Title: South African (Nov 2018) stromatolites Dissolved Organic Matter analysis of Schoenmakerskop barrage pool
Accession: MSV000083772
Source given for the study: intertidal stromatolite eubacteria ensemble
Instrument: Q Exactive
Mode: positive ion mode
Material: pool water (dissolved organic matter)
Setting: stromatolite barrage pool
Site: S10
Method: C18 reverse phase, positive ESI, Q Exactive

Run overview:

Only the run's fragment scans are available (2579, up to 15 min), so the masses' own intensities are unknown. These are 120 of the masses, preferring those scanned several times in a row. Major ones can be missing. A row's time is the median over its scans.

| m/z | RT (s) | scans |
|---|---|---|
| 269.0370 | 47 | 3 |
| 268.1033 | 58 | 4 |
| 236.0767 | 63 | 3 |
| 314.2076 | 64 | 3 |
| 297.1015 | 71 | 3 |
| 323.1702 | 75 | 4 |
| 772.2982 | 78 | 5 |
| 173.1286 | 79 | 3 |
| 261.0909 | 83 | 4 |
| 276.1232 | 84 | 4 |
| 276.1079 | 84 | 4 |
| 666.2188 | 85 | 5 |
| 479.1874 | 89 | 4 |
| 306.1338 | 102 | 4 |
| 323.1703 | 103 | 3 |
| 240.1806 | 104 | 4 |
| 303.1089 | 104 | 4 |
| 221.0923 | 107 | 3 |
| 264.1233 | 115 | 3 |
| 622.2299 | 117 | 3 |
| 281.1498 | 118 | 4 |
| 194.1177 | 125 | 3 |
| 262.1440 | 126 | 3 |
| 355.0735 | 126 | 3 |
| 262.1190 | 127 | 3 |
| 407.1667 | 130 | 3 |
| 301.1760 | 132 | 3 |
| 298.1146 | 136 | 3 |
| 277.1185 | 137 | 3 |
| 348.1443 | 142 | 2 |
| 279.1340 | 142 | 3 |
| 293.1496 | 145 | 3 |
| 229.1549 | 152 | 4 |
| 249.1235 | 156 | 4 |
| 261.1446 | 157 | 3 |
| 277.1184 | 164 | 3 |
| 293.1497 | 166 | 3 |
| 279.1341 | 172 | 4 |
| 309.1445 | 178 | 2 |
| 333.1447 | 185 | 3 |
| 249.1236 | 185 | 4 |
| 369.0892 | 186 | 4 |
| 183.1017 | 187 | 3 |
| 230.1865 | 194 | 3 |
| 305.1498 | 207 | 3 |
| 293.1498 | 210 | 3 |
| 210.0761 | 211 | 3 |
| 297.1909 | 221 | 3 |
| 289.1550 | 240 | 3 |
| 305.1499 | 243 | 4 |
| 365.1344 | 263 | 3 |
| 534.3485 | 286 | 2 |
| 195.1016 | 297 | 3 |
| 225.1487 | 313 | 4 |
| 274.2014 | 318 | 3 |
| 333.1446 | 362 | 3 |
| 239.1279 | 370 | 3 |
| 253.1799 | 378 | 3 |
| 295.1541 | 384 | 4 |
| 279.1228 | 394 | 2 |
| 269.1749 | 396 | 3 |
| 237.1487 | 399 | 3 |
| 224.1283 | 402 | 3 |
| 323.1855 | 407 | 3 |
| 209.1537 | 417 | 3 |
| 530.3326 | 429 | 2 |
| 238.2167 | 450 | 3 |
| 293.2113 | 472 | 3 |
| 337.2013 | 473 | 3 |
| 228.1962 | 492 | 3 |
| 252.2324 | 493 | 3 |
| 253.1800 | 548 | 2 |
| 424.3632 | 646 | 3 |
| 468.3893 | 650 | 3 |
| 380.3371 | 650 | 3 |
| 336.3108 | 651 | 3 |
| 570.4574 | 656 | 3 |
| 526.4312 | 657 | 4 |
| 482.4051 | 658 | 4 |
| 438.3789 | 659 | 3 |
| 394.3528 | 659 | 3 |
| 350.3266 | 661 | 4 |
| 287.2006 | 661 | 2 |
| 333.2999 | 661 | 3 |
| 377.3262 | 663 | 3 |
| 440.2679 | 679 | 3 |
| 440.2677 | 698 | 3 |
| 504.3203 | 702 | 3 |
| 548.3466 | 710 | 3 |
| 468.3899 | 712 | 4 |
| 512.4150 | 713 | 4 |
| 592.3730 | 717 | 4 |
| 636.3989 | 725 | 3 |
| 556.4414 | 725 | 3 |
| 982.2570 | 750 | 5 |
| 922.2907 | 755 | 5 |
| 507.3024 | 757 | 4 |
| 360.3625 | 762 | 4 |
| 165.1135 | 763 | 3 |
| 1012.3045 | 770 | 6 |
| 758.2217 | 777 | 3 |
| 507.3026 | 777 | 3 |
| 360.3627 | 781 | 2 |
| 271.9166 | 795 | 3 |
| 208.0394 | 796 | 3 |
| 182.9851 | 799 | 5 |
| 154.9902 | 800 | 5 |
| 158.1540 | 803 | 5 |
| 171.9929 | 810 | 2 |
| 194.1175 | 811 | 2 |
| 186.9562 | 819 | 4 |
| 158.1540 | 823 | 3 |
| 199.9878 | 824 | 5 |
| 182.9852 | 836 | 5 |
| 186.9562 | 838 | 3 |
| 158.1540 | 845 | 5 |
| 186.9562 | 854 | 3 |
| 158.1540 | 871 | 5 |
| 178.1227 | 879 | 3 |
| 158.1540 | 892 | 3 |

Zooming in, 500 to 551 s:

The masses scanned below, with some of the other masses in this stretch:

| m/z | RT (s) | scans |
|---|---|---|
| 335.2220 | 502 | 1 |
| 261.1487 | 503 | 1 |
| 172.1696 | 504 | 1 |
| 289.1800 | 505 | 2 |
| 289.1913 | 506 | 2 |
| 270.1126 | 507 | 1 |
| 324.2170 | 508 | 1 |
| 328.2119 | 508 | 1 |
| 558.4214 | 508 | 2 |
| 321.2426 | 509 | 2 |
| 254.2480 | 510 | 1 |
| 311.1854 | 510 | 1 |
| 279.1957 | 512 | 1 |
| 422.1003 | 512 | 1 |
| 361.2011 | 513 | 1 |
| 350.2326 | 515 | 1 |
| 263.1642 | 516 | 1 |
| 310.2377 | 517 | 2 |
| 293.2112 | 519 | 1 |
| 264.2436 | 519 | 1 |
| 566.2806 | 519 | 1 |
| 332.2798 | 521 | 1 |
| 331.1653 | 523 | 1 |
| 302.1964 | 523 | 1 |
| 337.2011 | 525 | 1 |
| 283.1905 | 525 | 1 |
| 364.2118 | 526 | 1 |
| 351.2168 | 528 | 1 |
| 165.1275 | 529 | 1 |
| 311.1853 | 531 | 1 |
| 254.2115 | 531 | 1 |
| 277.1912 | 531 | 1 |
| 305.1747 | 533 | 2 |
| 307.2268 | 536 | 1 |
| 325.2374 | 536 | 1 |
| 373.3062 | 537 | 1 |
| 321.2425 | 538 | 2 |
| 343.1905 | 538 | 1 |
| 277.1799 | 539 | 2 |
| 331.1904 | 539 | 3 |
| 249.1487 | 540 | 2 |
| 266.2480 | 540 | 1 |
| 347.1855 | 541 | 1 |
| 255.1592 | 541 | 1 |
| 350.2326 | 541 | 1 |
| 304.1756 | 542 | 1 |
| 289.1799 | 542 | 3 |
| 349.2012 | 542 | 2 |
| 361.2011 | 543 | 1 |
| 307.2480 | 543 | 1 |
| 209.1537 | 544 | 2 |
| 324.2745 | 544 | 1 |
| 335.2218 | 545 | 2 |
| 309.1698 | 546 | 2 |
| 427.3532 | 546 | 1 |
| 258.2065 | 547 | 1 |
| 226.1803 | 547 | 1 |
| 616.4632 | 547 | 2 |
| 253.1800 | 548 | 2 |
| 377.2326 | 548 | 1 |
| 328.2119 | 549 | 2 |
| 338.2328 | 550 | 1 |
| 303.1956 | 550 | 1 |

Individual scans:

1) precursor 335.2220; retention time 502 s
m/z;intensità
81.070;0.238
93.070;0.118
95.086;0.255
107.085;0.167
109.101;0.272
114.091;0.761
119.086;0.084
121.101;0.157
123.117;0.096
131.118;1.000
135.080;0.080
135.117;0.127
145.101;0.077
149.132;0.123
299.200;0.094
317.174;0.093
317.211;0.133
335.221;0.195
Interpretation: Ion formula C20H31O4+; adduct and structure open.

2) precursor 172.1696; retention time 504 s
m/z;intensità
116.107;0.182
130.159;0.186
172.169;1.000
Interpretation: Likely formula C10H21NO ([M+H]+, ion C10H22NO+). Likely class: Carboxylic acids and derivatives.
Peak formulas, by exact mass: 116.107: C6H14NO+ (loss of C4H8) | 130.159: C8H20N+ (loss of C2H2O) | 172.169: precursor
Candidates for C10H21NO [M+H]+, with the chance of each: N,N-Dibutylacetamide, CCCCN(CCCC)C(C)=O (39%) | not listed (61%)

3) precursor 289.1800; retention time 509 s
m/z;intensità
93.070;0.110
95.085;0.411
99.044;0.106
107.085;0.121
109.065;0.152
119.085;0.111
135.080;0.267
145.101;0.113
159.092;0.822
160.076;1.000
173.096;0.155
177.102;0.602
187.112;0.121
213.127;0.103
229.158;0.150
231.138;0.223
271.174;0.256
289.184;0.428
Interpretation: Ion formula C18H25O3+; adduct and structure open. This scan alone may not settle the call.

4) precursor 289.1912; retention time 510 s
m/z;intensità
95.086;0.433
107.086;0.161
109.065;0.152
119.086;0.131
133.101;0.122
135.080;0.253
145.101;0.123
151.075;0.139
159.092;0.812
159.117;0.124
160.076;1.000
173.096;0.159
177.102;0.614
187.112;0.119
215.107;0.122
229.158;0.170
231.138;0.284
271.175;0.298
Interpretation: Candidate ion formulas, none certain: C17H25N2O2+, score 0.56. If right, neutral C17H24N2O2, [M+H]+. Under C17H25N2O2+: assigned product ions: 231.138 C15H19O2+, 229.158 C16H21O+, 215.107 C14H15O2+, 187.112 C13H15O+, 177.102 C10H13N2O+, 173.096 C12H13O+, 160.076 C10H10NO+, 159.117 C12H15+, 159.092 C10H11N2+, 151.075 C9H11O2+, 145.101 C11H13+, 135.080 C9H11O+, 133.101 C10H13+, 119.086 C9H11+, 109.065 C7H9O+, 107.086 C8H11+, 95.086 C7H11+.

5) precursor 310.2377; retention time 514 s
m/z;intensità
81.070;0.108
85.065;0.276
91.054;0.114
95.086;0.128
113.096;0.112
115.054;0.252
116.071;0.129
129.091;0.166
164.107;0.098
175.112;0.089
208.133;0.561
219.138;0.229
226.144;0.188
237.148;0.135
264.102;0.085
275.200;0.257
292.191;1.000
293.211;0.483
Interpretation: Ion formula C18H32NO3+; adduct and structure open.
Peak formulas, by exact mass: 81.070: C6H9+ | 85.065: C5H9O+ | 91.054: C7H7+ | 95.086: C7H11+ | 113.096: C7H13O+ (loss of C11H19NO2) | 115.054: C9H7+ | 129.091: C7H13O2+ (loss of C11H19NO) | 164.107: C10H14NO+ (loss of C8H18O2) | 208.133: C12H18NO2+ (loss of C6H14O) | 226.144: C12H20NO3+ (loss of C6H12) | 237.148: C14H21O3+ (loss of C4H11N) | 275.200: C18H27O2+ (loss of H2O + NH3) | 293.211: C18H29O3+ (loss of NH3)

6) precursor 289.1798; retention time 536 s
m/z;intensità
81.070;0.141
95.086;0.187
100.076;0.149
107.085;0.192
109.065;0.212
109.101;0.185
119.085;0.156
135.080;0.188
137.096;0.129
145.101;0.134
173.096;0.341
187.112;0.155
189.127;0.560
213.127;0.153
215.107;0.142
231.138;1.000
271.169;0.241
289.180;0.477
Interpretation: Ion formula C18H25O3+; adduct and structure open.
Peak formulas, by exact mass: 81.070: C6H9+ | 95.086: C7H11+ (loss of C11H14O3) | 107.085: C8H11+ (loss of C10H14O3) | 109.065: C7H9O+ (loss of C11H16O2) | 109.101: C8H13+ (loss of C10H12O3) | 119.085: C9H11+ (loss of C9H14O3) | 135.080: C9H11O+ (loss of C9H14O2) | 137.096: C9H13O+ (loss of C9H12O2) | 145.101: C11H13+ (loss of C7H12O3) | 173.096: C12H13O+ (loss of C6H12O2) | 187.112: C13H15O+ (loss of C5H10O2) | 189.127: C13H17O+ (loss of C5H8O2) | 213.127: C15H17O+ (loss of C3H8O2) | 215.107: C14H15O2+ (loss of C4H10O) | 231.138: C15H19O2+ (loss of C3H6O) | 271.169: C18H23O2+ (loss of H2O) | 289.180: precursor

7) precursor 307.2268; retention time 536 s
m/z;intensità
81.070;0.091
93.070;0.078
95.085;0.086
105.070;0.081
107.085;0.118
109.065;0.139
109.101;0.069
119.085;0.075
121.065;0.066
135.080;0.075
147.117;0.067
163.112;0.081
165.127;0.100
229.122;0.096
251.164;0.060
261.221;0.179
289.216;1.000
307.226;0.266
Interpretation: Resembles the [M+H]+ spectrum of 8-[3-oxo-2-[(E)-pent-2-enyl]cyclopenten-1-yl]octanoic acid (CCC=CCC1=C(CCCCCCCC(=O)O)CCC1=O, m/z 293.2111); the precursor differs by +CH2. (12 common, 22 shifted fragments) Formula C19H30O3, [M+H]+. Most simply one more CH2 (methylated form or homolog), position undetermined. The scaffold is a hypothesis.
Peak formulas, by exact mass: 81.070: C6H9+ | 93.070: C7H9+ | 95.085: C7H11+ | 105.070: C8H9+ | 107.085: C8H11+ | 109.065: C7H9O+ (loss of C12H22O2) | 109.101: C8H13+ (loss of C11H18O3) | 119.085: C9H11+ (loss of C10H20O3) | 121.065: C8H9O+ (loss of C11H22O2) | 135.080: C9H11O+ (loss of C10H20O2) | 147.117: C11H15+ (loss of C8H16O3) | 163.112: C11H15O+ (loss of C8H16O2) | 261.221: C18H29O+ (loss of CH2O2) | 289.216: C19H29O2+ (loss of H2O) | 307.226: precursor

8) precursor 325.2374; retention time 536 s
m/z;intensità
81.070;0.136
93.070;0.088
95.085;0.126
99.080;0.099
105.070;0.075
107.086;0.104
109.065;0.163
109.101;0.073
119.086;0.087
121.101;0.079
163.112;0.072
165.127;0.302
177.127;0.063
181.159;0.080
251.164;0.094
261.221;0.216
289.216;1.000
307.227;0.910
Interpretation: Likely formula C19H32O4 ([M+H]+, ion C19H33O4+).
Peak formulas, by exact mass: 81.070: C6H9+ | 93.070: C7H9+ | 95.085: C7H11+ | 99.080: C6H11O+ | 105.070: C8H9+ | 107.086: C8H11+ | 109.065: C7H9O+ | 109.101: C8H13+ | 119.086: C9H11+ | 163.112: C11H15O+ (loss of C8H18O3) | 165.127: C11H17O+ (loss of C8H16O3) | 177.127: C12H17O+ (loss of C7H16O3) | 181.159: C12H21O+ (loss of C7H12O3) | 251.164: C15H23O3+ (loss of C4H10O) | 261.221: C18H29O+ (loss of CH2O2 + H2O) | 289.216: C19H29O2+ (loss of 2 H2O) | 307.227: C19H31O3+ (loss of H2O)

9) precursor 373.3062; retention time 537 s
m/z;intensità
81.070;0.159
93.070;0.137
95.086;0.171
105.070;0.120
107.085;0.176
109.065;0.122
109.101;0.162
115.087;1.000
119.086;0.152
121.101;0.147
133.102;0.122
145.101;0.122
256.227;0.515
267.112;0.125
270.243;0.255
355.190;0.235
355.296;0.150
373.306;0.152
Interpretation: Likely formula C20H40N2O4 ([M+H]+, ion C20H41N2O4+).
Peak formulas, by exact mass: 81.070: C6H9+ | 93.070: C7H9+ | 95.086: C7H11+ | 105.070: C8H9+ | 107.085: C8H11+ | 109.065: C7H9O+ | 109.101: C8H13+ | 115.087: C5H11N2O+ | 119.086: C9H11+ | 133.102: C10H13+ | 145.101: C11H13+ | 256.227: C15H30NO2+ (loss of C5H11NO2) | 270.243: C16H32NO2+ (loss of C4H9NO2) | 355.296: C20H39N2O3+ (loss of H2O) | 373.306: precursor
Candidates for C20H40N2O4 [M+H]+, with the chance of each: CCCCCCCCCCCCC(O)CC(=O)NC(CCCN)C(=O)O (in silico) (14%) | not listed (86%)

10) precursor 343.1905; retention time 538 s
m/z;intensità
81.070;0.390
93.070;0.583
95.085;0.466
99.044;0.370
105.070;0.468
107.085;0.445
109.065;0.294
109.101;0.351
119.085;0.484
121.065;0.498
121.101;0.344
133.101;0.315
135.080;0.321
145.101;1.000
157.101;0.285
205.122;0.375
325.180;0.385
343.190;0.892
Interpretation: Ion formula C21H27O4+; adduct and structure open.
Peak formulas, by exact mass: 81.070: C6H9+ | 93.070: C7H9+ | 95.085: C7H11+ | 99.044: C5H7O2+ | 105.070: C8H9+ | 107.085: C8H11+ | 109.065: C7H9O+ | 109.101: C8H13+ | 119.085: C9H11+ | 121.065: C8H9O+ | 133.101: C10H13+ | 135.080: C9H11O+ | 145.101: C11H13+ (loss of C10H14O4) | 157.101: C12H13+ (loss of C9H14O4) | 205.122: C13H17O2+ (loss of C8H10O2) | 325.180: C21H25O3+ (loss of H2O) | 343.190: precursor

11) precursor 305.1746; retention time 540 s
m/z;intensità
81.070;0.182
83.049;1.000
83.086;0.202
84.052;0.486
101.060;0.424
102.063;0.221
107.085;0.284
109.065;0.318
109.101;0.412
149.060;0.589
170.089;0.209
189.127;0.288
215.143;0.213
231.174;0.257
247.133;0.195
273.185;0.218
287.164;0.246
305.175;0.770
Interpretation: Ion formula C18H25O4+; adduct and structure open.
Peak formulas, by exact mass: 81.070: C6H9+ | 83.049: C5H7O+ | 83.086: C6H11+ | 101.060: C5H9O2+ | 107.085: C8H11+ (loss of C10H14O4) | 109.065: C7H9O+ (loss of C11H16O3) | 109.101: C8H13+ (loss of C10H12O4) | 149.060: C9H9O2+ (loss of C9H16O2) | 189.127: C13H17O+ (loss of C5H8O3) | 215.143: C15H19O+ (loss of C3H6O3) | 231.174: C16H23O+ (loss of C2H2O3) | 247.133: C15H19O3+ (loss of C3H6O) | 287.164: C18H23O3+ (loss of H2O) | 305.175: precursor
Candidates for C18H24O4 [M+H]+, with the chance of each: C=C1CCC(C2CC(=O)OC2=O)C(=O)CCC2C1CC2(C)C (7%) | CC(C)=CC(=O)C=C(C)CCC12CC(=O)CCC1OC(=O)C2 (3%) | not listed (90%)

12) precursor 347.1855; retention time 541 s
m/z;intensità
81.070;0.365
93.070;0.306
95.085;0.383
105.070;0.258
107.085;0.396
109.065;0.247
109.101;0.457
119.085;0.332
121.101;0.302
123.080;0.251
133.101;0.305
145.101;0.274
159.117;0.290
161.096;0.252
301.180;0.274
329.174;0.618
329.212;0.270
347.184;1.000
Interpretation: Ion formula C20H27O5+; adduct and structure open.
Peak formulas, by exact mass: 81.070: C6H9+ | 93.070: C7H9+ | 95.085: C7H11+ | 105.070: C8H9+ | 107.085: C8H11+ | 109.065: C7H9O+ | 109.101: C8H13+ | 119.085: C9H11+ | 123.080: C8H11O+ | 133.101: C10H13+ | 145.101: C11H13+ | 159.117: C12H15+ (loss of C8H12O5) | 161.096: C11H13O+ (loss of C9H14O4) | 301.180: C19H25O3+ (loss of CH2O2) | 329.174: C20H25O4+ (loss of H2O) | 347.184: precursor

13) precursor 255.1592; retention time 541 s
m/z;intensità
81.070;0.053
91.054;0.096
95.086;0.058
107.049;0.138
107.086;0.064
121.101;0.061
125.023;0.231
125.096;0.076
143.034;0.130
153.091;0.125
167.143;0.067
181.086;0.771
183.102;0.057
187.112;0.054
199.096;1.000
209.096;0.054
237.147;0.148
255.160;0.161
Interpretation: Ion formula C14H23O4+; adduct and structure open.
Peak formulas, by exact mass: 81.070: C6H9+ (loss of C8H14O4) | 91.054: C7H7+ (loss of C7H16O4) | 95.086: C7H11+ (loss of C7H12O4) | 107.049: C7H7O+ (loss of C7H16O3) | 107.086: C8H11+ (loss of C6H12O4) | 125.023: C6H5O3+ (loss of C8H18O) | 125.096: C8H13O+ (loss of C6H10O3) | 143.034: C6H7O4+ (loss of C8H16) | 153.091: C9H13O2+ (loss of C5H10O2) | 167.143: C11H19O+ (loss of C3H4O3) | 181.086: C10H13O3+ (loss of C4H10O) | 183.102: C10H15O3+ (loss of C4H8O) | 187.112: C13H15O+ | 199.096: C10H15O4+ (loss of C4H8) | 237.147: C14H21O3+ (loss of H2O) | 255.160: precursor

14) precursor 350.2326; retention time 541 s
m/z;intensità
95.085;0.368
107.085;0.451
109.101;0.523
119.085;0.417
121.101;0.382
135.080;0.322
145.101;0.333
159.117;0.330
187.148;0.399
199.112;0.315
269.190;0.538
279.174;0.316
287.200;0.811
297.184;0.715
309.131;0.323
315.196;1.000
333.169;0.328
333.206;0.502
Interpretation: Likely formula C20H28O4 ([M+NH4]+, ion C20H32NO4+).
Peak formulas, by exact mass: 95.085: C7H11+ | 107.085: C8H11+ | 109.101: C8H13+ | 119.085: C9H11+ | 135.080: C9H11O+ | 145.101: C11H13+ | 159.117: C12H15+ (loss of C8H17NO4) | 187.148: C14H19+ (loss of C6H13NO4) | 269.190: C19H25O+ | 279.174: C20H23O+ | 287.200: C19H27O2+ (loss of CH5NO2) | 297.184: C20H25O2+ (loss of 2 H2O + NH3) | 315.196: C20H27O3+ (loss of H2O + NH3) | 333.206: C20H29O4+ (loss of NH3)

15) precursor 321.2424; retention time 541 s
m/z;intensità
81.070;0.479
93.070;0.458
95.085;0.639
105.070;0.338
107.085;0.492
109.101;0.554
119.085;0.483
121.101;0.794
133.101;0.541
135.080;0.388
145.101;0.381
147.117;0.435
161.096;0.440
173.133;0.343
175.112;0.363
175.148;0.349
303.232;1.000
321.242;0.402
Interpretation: Likely formula C20H32O3 ([M+H]+, ion C20H33O3+). Likely class: Prenol lipids.
Peak formulas, by exact mass: 81.070: C6H9+ | 93.070: C7H9+ | 95.085: C7H11+ | 105.070: C8H9+ | 107.085: C8H11+ | 109.101: C8H13+ | 119.085: C9H11+ | 133.101: C10H13+ (loss of C10H20O3) | 135.080: C9H11O+ (loss of C11H22O2) | 145.101: C11H13+ (loss of C9H20O3) | 147.117: C11H15+ (loss of C9H18O3) | 161.096: C11H13O+ (loss of C9H20O2) | 173.133: C13H17+ (loss of C7H16O3) | 175.112: C12H15O+ (loss of C8H18O2) | 175.148: C13H19+ (loss of C7H14O3) | 303.232: C20H31O2+ (loss of H2O) | 321.242: precursor

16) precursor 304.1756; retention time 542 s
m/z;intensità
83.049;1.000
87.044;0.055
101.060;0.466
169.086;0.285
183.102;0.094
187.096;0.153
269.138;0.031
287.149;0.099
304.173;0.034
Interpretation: Ion formula C14H26NO6+; adduct and structure open.
Peak formulas, by exact mass: 83.049: C5H7O+ | 87.044: C4H7O2+ | 101.060: C5H9O2+ | 169.086: C9H13O3+ (loss of C5H13NO3) | 183.102: C10H15O3+ (loss of C4H11NO3) | 187.096: C9H15O4+ (loss of C5H11NO2) | 287.149: C14H23O6+ (loss of NH3) | 304.173: precursor

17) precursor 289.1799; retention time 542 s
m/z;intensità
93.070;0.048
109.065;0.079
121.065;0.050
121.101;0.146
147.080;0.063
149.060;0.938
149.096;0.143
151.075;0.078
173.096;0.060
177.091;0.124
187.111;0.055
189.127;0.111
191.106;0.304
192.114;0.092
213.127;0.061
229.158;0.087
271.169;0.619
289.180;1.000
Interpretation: Ion formula C18H25O3+; adduct and structure open.
Peak formulas, by exact mass: 93.070: C7H9+ (loss of C11H16O3) | 109.065: C7H9O+ (loss of C11H16O2) | 121.065: C8H9O+ (loss of C10H16O2) | 147.080: C10H11O+ (loss of C8H14O2) | 149.060: C9H9O2+ (loss of C9H16O) | 149.096: C10H13O+ (loss of C8H12O2) | 151.075: C9H11O2+ (loss of C9H14O) | 173.096: C12H13O+ (loss of C6H12O2) | 177.091: C11H13O2+ (loss of C7H12O) | 187.111: C13H15O+ (loss of C5H10O2) | 189.127: C13H17O+ (loss of C5H8O2) | 191.106: C12H15O2+ (loss of C6H10O) | 213.127: C15H17O+ (loss of C3H8O2) | 229.158: C16H21O+ (loss of C2H4O2) | 271.169: C18H23O2+ (loss of H2O) | 289.180: precursor

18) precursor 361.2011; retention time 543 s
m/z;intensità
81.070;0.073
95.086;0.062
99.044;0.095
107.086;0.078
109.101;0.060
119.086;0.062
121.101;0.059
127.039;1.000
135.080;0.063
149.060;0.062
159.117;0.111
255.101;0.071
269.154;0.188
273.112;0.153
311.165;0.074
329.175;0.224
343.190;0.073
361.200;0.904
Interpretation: Ion formula C21H29O5+; adduct and structure open.
Peak formulas, by exact mass: 81.070: C6H9+ | 95.086: C7H11+ | 99.044: C5H7O2+ | 107.086: C8H11+ | 109.101: C8H13+ | 119.086: C9H11+ | 127.039: C6H7O3+ | 135.080: C9H11O+ | 149.060: C9H9O2+ | 159.117: C12H15+ | 269.154: C18H21O2+ (loss of C3H8O3) | 273.112: C16H17O4+ (loss of C5H12O) | 311.165: C20H23O3+ | 329.175: C20H25O4+ (loss of CH4O) | 343.190: C21H27O4+ (loss of H2O) | 361.200: precursor

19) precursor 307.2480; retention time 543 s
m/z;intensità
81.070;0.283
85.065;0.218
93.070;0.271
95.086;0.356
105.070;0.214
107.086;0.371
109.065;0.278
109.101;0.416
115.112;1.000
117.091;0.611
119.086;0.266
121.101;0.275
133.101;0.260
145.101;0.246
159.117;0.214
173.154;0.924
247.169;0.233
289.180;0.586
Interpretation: Likely formula C16H34O5 ([M+H]+, ion C16H35O5+). Likely class: Organooxygen compounds.
Peak formulas, by exact mass: 81.070: C6H9+ | 85.065: C5H9O+ | 93.070: C7H9+ | 95.086: C7H11+ | 105.070: C8H9+ | 107.086: C8H11+ | 109.065: C7H9O+ | 109.101: C8H13+ | 115.112: C7H15O+ (loss of C9H20O4) | 117.091: C6H13O2+ (loss of C10H22O3) | 119.086: C9H11+ | 133.101: C10H13+ | 145.101: C11H13+ | 159.117: C12H15+ | 173.154: C10H21O2+ (loss of C6H14O3)
Candidates for C16H34O5 [M+H]+, with the chance of each: CCCCOCC(C)OCC(C)OCC(C)OCC(C)O (9%) | 2-[2-[2-(2-butoxypropoxy)propoxy]propoxy]propan-1-ol, CCCCOC(C)COC(C)COC(C)COC(C)CO (3%) | not listed (88%)

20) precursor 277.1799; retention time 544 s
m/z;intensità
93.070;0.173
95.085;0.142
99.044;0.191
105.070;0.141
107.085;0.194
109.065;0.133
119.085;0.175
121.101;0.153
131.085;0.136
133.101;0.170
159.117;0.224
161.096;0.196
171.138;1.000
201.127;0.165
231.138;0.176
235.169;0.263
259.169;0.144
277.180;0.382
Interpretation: Ion formula C17H25O3+; adduct and structure open.
Peak formulas, by exact mass: 93.070: C7H9+ (loss of C10H16O3) | 95.085: C7H11+ (loss of C10H14O3) | 99.044: C5H7O2+ (loss of C12H18O) | 105.070: C8H9+ (loss of C9H16O3) | 107.085: C8H11+ (loss of C9H14O3) | 109.065: C7H9O+ (loss of C10H16O2) | 119.085: C9H11+ (loss of C8H14O3) | 131.085: C10H11+ (loss of C7H14O3) | 133.101: C10H13+ (loss of C7H12O3) | 159.117: C12H15+ (loss of C5H10O3) | 161.096: C11H13O+ (loss of C6H12O2) | 171.138: C10H19O2+ (loss of C7H6O) | 201.127: C14H17O+ (loss of C3H8O2) | 231.138: C15H19O2+ (loss of C2H6O) | 235.169: C15H23O2+ (loss of C2H2O) | 259.169: C17H23O2+ (loss of H2O) | 277.180: precursor

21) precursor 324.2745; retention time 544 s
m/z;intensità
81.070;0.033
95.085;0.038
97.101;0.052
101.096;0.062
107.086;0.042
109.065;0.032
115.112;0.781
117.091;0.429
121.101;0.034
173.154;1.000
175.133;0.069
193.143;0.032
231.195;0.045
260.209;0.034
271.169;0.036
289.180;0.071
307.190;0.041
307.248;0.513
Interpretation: Comes out with scan 19, and together they fit one molecule, C16H34O5, as [M+H]+ there and [M+NH4]+ here. That would make the ion C16H38NO5+.
Peak formulas, by exact mass: 97.101: C7H13+ | 101.096: C6H13O+ | 107.086: C8H11+ | 115.112: C7H15O+ | 117.091: C6H13O2+ | 173.154: C10H21O2+ | 175.133: C9H19O3+ | 231.195: C13H27O3+ | 307.248: C16H35O5+ (loss of NH3)
Candidates for C16H34O5 [M+NH4]+, with the chance of each: CCCCOCC(C)OCC(C)OCC(C)OCC(C)O (45%) | 3-[3-[3-(3-butoxypropoxy)propoxy]propoxy]propan-1-ol, CCCCOCCCOCCCOCCCOCCCO (16%) | 2-[2-[2-(2-butoxypropoxy)propoxy]propoxy]propan-1-ol, CCCCOC(C)COC(C)COC(C)COC(C)CO (4%) | not listed (35%)

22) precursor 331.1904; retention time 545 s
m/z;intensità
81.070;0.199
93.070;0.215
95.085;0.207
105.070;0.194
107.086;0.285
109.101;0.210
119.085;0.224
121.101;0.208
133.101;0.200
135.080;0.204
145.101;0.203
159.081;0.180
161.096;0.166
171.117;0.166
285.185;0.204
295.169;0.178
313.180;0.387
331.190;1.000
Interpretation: Level 3: related to the [M+H]+ ion of 3,8,12,16-tetramethyl-7,18-dioxatricyclo[13.3.0.06,8]octadeca-2,11,15-trien-17-one, CC1=CCCC2(C)OC2CCC(C)=CC2OC(=O)C(C)=C2CC1, with +O -H2 (+13.9793 Da). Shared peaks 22, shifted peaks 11. Likely C20H26O4, observed as [M+H]+. The scaffold is a hypothesis.
Peak formulas, by exact mass: 81.070: C6H9+ | 93.070: C7H9+ | 95.085: C7H11+ | 105.070: C8H9+ | 107.086: C8H11+ | 109.101: C8H13+ | 119.085: C9H11+ | 133.101: C10H13+ (loss of C10H14O4) | 135.080: C9H11O+ (loss of C11H16O3) | 145.101: C11H13+ (loss of C9H14O4) | 159.081: C11H11O+ (loss of C9H16O3) | 161.096: C11H13O+ (loss of C9H14O3) | 171.117: C13H15+ (loss of C7H12O4) | 285.185: C19H25O2+ (loss of CH2O2) | 295.169: C20H23O2+ (loss of 2 H2O) | 313.180: C20H25O3+ (loss of H2O) | 331.190: precursor

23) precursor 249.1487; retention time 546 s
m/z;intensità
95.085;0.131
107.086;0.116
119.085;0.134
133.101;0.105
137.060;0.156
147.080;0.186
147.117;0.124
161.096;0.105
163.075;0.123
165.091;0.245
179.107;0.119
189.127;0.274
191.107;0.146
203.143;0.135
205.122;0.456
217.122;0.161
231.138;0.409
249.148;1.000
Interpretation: Ion formula C15H21O3+; adduct and structure open.
Peak formulas, by exact mass: 95.085: C7H11+ (loss of C8H10O3) | 107.086: C8H11+ (loss of C7H10O3) | 119.085: C9H11+ (loss of C6H10O3) | 133.101: C10H13+ (loss of C5H8O3) | 137.060: C8H9O2+ (loss of C7H12O) | 147.080: C10H11O+ (loss of C5H10O2) | 147.117: C11H15+ (loss of C4H6O3) | 161.096: C11H13O+ (loss of C4H8O2) | 163.075: C10H11O2+ (loss of C5H10O) | 165.091: C10H13O2+ (loss of C5H8O) | 179.107: C11H15O2+ (loss of C4H6O) | 189.127: C13H17O+ (loss of C2H4O2) | 191.107: C12H15O2+ (loss of C3H6O) | 203.143: C14H19O+ (loss of CH2O2) | 205.122: C13H17O2+ (loss of C2H4O) | 217.122: C14H17O2+ (loss of CH4O) | 231.138: C15H19O2+ (loss of H2O) | 249.148: precursor

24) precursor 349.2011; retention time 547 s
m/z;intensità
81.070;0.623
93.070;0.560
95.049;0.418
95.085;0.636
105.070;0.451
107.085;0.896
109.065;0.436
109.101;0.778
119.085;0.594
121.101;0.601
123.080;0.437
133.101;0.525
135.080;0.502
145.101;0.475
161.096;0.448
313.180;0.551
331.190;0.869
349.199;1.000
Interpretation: Best ion formula, uncertain: C20H29O5+.
Peak formulas, by exact mass: 81.070: C6H9+ | 93.070: C7H9+ | 95.049: C6H7O+ | 95.085: C7H11+ | 105.070: C8H9+ | 107.085: C8H11+ | 109.065: C7H9O+ | 109.101: C8H13+ | 119.085: C9H11+ | 123.080: C8H11O+ | 133.101: C10H13+ | 135.080: C9H11O+ | 145.101: C11H13+ | 161.096: C11H13O+ (loss of C9H16O4) | 313.180: C20H25O3+ (loss of 2 H2O) | 331.190: C20H27O4+ (loss of H2O) | 349.199: precursor

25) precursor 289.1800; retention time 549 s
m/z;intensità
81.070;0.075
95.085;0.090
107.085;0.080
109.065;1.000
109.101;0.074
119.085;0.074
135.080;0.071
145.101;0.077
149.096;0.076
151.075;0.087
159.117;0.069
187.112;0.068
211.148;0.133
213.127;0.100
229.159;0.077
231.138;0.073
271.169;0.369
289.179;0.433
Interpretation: Level 3: related to the [M+H]+ ion of nandrolone, CC12CCC3C4=C(CCC3C1CCC2O)CC(=O)CC4, with +O -H2 (+13.9793 Da). 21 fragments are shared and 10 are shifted. Likely C18H24O3, observed as [M+H]+. Treat the relationship as a lead only.
Peak formulas, by exact mass: 81.070: C6H9+ | 95.085: C7H11+ (loss of C11H14O3) | 107.085: C8H11+ (loss of C10H14O3) | 109.065: C7H9O+ (loss of C11H16O2) | 109.101: C8H13+ (loss of C10H12O3) | 119.085: C9H11+ (loss of C9H14O3) | 135.080: C9H11O+ (loss of C9H14O2) | 145.101: C11H13+ (loss of C7H12O3) | 149.096: C10H13O+ (loss of C8H12O2) | 159.117: C12H15+ (loss of C6H10O3) | 211.148: C16H19+ (loss of C2H6O3) | 213.127: C15H17O+ (loss of C3H8O2) | 271.169: C18H23O2+ (loss of H2O) | 289.179: precursor

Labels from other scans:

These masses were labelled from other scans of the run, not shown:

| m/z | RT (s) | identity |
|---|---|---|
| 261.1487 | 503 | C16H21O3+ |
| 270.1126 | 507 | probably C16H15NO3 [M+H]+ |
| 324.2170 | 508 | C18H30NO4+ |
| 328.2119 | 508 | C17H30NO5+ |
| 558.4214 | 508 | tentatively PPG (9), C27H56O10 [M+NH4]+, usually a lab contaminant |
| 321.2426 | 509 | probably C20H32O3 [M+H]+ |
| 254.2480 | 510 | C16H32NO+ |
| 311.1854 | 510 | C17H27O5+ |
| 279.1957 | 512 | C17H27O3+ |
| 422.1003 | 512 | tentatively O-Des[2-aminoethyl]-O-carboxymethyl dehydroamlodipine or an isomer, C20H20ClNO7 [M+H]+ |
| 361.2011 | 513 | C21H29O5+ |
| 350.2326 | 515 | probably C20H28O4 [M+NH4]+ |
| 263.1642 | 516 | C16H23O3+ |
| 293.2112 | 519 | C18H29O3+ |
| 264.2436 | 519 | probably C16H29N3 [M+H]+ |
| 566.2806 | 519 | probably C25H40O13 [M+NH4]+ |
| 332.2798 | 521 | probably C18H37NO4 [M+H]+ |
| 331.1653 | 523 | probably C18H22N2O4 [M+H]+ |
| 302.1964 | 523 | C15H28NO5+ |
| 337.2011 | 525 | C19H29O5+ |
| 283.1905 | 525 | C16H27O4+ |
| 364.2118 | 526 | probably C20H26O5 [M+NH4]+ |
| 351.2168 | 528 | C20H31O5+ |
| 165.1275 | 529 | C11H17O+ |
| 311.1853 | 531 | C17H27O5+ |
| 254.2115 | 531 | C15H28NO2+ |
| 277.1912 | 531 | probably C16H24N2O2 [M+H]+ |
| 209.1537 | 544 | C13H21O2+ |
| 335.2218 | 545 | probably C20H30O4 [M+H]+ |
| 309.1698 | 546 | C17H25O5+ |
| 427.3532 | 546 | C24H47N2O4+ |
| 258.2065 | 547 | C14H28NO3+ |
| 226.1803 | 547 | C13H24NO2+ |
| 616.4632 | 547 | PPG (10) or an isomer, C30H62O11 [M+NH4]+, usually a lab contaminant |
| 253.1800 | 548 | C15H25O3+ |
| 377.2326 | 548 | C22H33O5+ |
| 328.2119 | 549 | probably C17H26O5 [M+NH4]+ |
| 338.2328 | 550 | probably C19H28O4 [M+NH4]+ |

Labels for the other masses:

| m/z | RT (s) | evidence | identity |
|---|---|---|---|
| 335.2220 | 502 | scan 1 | probably C20H31O4+ |
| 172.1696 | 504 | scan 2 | probably C10H21NO [M+H]+ |
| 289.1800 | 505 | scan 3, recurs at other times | probably C18H25O3+ (perhaps background, or a peak's tail) |
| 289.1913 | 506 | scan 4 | no label |
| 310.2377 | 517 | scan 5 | C18H32NO3+ |
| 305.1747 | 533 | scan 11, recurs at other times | C18H25O4+ (perhaps background, or a peak's tail) |
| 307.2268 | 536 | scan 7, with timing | probably [M+H-H2O]+ of the molecule that gives 325.2374 (C19H32O4) |
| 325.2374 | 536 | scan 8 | probably C19H32O4 [M+H]+ |
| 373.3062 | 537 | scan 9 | probably C20H40N2O4 [M+H]+ |
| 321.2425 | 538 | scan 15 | probably C20H32O3 [M+H]+ |
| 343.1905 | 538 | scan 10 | C21H27O4+ |
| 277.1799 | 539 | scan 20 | C17H25O3+ |
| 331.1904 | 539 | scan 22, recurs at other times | probably C20H26O4 [M+H]+ (perhaps background, or a peak's tail) |
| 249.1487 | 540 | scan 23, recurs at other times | C15H21O3+ (perhaps background, or a peak's tail) |
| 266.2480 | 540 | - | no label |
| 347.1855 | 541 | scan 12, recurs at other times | C20H27O5+ (perhaps background, or a peak's tail) |
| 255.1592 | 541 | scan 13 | C14H23O4+ |
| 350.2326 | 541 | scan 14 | probably C20H28O4 [M+NH4]+ |
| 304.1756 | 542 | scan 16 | C14H26NO6+ |
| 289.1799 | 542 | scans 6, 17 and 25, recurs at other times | probably C18H24O3 [M+H]+ (perhaps background, or a peak's tail) |
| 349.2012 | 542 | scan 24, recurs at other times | tentatively C20H29O5+ (perhaps background, or a peak's tail) |
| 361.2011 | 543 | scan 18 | C21H29O5+ |
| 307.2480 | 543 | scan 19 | probably C16H34O5 [M+H]+ |
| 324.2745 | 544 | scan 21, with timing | probably [M+NH4]+ of the molecule that gives 307.2480 (C16H34O5) |
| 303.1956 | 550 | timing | probably [M+H-H2O]+ of the molecule that gives 338.2328 (C19H28O4) |

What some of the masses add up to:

- At 536 s, 2 masses probably come from one molecule, C19H32O4: 325.2374 [M+H]+ and 307.2268 [M+H-H2O]+.
- At 543 s, 2 masses probably come from one molecule, C16H34O5: 307.2480 [M+H]+ and 324.2745 [M+NH4]+.
- At 550 s, 2 masses probably come from one molecule, C19H28O4: 338.2328 [M+NH4]+ and 303.1956 [M+H-H2O]+.